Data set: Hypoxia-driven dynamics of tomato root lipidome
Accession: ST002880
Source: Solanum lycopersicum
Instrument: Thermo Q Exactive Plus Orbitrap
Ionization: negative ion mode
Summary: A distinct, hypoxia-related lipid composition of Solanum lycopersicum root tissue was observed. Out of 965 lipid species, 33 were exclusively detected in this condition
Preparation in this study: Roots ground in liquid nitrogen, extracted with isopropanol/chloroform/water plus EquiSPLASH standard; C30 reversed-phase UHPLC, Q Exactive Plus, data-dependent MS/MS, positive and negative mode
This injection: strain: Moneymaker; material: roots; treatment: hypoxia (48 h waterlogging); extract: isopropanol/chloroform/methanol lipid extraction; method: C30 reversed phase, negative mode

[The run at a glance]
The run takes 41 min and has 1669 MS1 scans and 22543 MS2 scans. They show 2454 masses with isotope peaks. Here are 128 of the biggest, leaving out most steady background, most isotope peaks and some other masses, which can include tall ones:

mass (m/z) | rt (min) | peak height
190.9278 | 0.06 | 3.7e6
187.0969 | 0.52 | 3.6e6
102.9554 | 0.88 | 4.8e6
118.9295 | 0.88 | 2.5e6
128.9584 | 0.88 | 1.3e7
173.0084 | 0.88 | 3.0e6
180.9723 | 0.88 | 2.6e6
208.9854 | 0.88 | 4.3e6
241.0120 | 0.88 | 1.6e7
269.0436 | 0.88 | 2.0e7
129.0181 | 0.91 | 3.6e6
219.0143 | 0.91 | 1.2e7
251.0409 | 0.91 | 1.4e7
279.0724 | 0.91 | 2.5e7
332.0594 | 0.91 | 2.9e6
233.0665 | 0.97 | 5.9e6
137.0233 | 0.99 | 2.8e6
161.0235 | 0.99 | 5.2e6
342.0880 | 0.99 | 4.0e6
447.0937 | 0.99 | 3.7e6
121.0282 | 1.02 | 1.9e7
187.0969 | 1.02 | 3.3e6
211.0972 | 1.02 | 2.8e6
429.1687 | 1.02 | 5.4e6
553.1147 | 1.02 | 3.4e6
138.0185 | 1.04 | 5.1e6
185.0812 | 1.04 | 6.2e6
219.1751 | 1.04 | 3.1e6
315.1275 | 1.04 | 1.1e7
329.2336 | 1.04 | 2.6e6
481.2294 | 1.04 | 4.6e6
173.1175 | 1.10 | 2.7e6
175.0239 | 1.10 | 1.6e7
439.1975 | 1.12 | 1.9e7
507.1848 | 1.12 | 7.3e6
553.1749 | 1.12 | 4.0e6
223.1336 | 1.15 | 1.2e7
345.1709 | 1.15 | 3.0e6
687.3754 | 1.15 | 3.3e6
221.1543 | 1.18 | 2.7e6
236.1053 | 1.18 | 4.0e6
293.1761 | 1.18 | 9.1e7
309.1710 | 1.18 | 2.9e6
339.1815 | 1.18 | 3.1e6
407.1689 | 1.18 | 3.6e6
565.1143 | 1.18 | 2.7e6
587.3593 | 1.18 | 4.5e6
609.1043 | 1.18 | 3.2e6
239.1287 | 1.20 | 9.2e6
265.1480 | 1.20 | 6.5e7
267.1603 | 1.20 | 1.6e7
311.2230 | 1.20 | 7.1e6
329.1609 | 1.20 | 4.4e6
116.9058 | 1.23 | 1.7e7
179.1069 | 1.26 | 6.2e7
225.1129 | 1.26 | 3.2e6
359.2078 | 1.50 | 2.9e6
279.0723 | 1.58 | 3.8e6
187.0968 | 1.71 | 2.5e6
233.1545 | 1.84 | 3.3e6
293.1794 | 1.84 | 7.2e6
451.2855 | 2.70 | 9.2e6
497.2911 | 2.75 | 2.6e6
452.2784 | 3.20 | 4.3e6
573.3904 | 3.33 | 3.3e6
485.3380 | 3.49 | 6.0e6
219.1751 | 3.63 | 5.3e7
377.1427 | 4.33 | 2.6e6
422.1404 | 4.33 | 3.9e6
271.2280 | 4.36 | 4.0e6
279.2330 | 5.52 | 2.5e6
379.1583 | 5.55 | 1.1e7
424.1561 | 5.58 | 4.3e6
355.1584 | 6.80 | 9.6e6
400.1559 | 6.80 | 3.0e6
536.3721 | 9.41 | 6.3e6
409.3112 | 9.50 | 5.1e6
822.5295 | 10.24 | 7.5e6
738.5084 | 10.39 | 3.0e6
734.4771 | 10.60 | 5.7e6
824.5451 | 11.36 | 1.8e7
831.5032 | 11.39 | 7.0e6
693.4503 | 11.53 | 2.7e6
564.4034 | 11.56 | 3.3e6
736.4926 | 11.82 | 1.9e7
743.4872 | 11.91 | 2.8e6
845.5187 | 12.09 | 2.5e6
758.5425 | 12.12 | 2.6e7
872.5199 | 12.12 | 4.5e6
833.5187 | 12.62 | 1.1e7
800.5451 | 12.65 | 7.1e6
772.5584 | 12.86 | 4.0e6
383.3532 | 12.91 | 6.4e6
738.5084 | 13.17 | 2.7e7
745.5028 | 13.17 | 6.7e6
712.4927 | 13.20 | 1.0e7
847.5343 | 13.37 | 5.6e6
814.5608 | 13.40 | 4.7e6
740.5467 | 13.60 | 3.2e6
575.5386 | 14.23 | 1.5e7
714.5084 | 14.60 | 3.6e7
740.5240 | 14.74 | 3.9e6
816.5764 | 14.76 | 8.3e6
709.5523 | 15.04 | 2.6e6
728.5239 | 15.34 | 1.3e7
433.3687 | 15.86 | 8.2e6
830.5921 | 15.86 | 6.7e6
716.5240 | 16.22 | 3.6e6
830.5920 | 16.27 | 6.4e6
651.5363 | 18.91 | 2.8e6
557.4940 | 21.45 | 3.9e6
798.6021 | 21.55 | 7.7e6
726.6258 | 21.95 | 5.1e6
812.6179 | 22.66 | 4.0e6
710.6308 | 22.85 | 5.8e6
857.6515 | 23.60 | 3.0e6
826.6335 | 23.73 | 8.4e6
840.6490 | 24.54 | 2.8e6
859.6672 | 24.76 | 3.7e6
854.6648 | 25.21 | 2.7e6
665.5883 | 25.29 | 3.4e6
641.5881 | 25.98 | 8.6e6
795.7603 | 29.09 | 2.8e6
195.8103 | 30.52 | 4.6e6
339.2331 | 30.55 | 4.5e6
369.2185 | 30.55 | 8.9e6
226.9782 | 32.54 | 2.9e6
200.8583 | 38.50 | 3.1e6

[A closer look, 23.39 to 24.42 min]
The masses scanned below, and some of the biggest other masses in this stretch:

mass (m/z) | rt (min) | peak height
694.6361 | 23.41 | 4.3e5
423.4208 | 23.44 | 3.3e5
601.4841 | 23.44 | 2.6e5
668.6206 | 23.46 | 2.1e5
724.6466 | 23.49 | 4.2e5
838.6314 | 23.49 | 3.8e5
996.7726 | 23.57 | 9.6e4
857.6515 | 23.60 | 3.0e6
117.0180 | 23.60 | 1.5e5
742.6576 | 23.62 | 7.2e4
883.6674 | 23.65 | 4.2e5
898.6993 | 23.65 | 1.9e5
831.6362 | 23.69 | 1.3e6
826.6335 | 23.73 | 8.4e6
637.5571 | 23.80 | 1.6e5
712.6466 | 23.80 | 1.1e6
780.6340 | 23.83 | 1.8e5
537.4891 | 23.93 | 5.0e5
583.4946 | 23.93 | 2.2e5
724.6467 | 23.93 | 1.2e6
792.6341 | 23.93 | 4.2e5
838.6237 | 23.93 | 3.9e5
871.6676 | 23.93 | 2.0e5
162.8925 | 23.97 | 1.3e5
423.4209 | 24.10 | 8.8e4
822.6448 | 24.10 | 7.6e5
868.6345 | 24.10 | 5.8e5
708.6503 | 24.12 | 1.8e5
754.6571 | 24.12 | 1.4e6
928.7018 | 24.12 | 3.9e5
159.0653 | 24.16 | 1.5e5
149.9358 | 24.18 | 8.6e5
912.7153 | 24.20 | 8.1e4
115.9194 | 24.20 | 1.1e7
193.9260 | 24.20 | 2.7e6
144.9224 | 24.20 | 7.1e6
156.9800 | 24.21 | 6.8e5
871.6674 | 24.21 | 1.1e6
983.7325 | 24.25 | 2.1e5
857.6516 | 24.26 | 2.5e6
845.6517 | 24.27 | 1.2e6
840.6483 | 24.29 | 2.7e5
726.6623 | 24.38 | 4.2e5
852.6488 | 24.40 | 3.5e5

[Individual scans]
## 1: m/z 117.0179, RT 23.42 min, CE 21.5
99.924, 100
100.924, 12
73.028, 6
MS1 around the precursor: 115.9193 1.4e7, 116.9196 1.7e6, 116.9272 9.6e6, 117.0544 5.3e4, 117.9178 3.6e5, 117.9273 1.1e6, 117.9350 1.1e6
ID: Likely inorganic or metal-containing ion. A better scan would help confirm this. The spectrum may be mixed.

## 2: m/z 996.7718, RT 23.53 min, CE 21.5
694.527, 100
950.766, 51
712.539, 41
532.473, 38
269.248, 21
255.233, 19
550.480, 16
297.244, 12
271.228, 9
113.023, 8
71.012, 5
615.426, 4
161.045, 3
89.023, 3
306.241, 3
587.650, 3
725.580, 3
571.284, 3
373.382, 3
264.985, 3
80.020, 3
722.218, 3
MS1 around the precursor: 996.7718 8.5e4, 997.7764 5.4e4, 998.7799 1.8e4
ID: Assigned ions: 950.766 C56H104NO10-, 712.539 C40H74NO9-, 694.527 C40H72NO8-, 297.244 C18H33O3-, 269.248 C17H33O2-, 255.233 C16H31O2-. Ion formula C57H106NO12-; adduct and structure open. Likely class: Sphingolipids.

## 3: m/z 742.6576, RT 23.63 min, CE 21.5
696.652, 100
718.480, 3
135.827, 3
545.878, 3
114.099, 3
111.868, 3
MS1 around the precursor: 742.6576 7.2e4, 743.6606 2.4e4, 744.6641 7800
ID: Ion formula C44H88NO7-; adduct and structure open. Likely class: Sphingolipids.

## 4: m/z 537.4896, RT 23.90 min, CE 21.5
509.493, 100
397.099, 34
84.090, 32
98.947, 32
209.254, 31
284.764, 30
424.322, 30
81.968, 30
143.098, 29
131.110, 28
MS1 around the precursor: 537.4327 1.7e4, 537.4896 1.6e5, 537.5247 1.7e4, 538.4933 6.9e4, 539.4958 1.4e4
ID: Tentative composition C34H65O4-.

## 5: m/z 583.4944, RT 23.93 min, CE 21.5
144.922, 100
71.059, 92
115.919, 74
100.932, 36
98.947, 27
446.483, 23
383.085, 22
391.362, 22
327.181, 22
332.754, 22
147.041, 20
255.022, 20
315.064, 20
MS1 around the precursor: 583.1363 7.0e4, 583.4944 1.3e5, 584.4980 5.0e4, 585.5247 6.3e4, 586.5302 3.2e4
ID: Tentative composition C35H67O6-. Another ion of the same compound would help confirm this. Some main peaks are unassigned, so the spectrum may be mixed.

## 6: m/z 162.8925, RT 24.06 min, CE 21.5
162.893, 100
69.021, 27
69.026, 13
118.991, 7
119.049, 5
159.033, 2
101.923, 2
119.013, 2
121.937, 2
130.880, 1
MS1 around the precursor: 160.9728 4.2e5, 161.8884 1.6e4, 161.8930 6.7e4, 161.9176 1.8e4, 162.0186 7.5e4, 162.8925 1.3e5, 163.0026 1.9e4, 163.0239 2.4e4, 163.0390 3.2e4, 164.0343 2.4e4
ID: Likely inorganic or metal-containing ion. A better scan would help confirm this.

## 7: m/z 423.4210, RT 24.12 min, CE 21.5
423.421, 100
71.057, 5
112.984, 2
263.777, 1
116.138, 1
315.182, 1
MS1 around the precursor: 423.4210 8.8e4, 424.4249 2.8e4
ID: Tentative composition C28H55O2-.

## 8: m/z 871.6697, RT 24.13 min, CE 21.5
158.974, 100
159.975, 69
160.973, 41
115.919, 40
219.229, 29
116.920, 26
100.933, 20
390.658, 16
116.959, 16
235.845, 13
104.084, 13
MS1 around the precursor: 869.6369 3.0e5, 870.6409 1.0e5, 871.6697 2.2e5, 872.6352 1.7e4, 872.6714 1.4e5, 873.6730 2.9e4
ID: Tentative composition C53H91O9-. Some main peaks are unassigned, so the spectrum may be mixed.

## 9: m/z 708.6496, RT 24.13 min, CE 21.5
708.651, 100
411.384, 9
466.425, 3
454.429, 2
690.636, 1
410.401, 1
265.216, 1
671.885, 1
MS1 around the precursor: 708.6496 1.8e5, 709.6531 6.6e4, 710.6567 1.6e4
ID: Tentative composition C44H86NO5-. Another ion of the same compound would help confirm this.

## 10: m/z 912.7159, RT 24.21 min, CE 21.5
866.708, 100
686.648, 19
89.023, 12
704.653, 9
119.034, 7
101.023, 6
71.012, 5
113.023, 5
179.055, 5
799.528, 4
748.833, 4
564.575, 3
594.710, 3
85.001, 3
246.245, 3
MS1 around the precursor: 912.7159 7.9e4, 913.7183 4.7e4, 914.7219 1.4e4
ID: Fragments: 866.708 C51H96NO9-, 179.055 C6H11O6-. Ion formula C52H98NO11-; adduct and structure open. Likely class: Sphingolipids.

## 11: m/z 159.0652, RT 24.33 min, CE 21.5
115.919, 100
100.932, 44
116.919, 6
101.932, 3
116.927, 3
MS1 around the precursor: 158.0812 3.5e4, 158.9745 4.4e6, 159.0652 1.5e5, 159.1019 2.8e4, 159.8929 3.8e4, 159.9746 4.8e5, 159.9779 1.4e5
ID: Likely inorganic or metal-containing ion. The spectrum may be mixed.

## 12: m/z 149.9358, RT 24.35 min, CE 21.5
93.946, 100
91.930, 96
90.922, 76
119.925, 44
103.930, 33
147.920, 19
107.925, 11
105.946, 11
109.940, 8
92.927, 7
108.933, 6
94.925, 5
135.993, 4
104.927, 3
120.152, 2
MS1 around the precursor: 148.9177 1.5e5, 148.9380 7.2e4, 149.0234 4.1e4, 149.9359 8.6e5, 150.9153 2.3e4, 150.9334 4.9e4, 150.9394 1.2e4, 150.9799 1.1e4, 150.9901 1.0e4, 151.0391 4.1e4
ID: Likely inorganic or metal-containing ion.

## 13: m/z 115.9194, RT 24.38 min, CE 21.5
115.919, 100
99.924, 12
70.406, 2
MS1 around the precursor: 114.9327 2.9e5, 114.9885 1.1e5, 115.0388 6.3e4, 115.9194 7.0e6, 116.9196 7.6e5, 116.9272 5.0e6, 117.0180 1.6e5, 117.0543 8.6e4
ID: Likely inorganic or metal-containing ion. A better scan would help confirm this.

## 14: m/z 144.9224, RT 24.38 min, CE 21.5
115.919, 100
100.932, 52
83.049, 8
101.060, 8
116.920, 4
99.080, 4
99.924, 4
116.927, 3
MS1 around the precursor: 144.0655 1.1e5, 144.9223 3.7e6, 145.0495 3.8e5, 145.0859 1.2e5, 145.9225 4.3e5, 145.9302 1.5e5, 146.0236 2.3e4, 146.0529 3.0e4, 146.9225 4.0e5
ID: Likely inorganic or metal-containing ion.

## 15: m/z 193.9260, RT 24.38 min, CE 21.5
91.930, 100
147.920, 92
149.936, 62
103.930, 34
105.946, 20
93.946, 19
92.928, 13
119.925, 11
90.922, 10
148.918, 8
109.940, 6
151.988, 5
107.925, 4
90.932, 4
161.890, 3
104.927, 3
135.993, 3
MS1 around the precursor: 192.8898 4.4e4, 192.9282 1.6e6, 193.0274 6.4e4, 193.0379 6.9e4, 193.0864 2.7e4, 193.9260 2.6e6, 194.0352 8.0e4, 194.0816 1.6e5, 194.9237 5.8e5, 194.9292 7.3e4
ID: Likely inorganic or metal-containing ion.

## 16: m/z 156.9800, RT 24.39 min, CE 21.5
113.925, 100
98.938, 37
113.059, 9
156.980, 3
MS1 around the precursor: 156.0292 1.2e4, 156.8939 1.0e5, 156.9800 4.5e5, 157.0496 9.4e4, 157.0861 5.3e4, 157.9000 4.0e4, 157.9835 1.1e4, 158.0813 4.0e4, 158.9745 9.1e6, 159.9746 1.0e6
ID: Likely inorganic or metal-containing ion.

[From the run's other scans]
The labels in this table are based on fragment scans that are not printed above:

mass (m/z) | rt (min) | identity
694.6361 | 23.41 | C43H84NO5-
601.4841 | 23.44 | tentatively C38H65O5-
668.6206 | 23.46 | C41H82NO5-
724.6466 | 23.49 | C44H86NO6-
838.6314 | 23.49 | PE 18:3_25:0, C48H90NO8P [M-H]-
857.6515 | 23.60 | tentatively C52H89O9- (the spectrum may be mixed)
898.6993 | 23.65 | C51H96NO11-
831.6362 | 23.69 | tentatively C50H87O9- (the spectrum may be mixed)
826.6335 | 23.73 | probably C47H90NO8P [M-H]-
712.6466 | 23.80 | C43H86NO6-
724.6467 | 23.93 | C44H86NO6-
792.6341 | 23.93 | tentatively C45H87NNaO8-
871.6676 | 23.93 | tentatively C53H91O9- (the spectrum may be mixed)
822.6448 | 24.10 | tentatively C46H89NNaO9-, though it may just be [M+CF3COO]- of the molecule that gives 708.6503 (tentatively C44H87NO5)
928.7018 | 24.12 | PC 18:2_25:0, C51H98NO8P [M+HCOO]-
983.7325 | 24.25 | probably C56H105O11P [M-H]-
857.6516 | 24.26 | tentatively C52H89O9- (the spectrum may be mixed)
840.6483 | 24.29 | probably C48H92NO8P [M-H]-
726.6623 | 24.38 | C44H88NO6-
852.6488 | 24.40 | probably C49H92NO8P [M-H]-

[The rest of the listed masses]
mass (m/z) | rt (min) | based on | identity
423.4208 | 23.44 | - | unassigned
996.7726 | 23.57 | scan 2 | C57H106NO12-
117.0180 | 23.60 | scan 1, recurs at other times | probably an inorganic or metal-containing ion (perhaps background, or a peak's tail)
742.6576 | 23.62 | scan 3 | C44H88NO7-
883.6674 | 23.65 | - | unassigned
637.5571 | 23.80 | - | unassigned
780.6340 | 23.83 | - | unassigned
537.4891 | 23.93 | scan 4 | tentatively C34H65O4-
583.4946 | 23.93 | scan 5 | tentatively C35H67O6- (the spectrum may be mixed)
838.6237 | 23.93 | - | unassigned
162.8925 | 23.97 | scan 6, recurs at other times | probably an inorganic or metal-containing ion (perhaps background, or a peak's tail)
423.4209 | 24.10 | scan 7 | tentatively C28H55O2-
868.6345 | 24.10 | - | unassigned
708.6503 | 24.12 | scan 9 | tentatively C44H86NO5-, which with 754.6571 fits [M-H]- of C44H87NO5
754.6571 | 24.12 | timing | probably [M+HCOO]- of the molecule that gives 708.6503 (tentatively C44H87NO5)
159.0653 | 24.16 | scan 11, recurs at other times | probably an inorganic or metal-containing ion (perhaps background, or a peak's tail)
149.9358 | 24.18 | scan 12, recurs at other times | probably an inorganic or metal-containing ion (perhaps background, or a peak's tail)
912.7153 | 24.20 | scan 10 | C52H98NO11-
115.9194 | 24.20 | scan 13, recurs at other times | probably an inorganic or metal-containing ion (perhaps background, or a peak's tail)
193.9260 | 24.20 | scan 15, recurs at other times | probably an inorganic or metal-containing ion (perhaps background, or a peak's tail)
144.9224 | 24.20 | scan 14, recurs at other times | probably an inorganic or metal-containing ion (perhaps background, or a peak's tail)
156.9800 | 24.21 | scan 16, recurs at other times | probably an inorganic or metal-containing ion (perhaps background, or a peak's tail)
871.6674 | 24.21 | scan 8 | tentatively C53H91O9- (the spectrum may be mixed)
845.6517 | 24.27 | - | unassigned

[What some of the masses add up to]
- At 24.12 min, 2 masses probably come from one molecule, C44H87NO5: 708.6503 [M-H]- and 754.6571 [M+HCOO]-.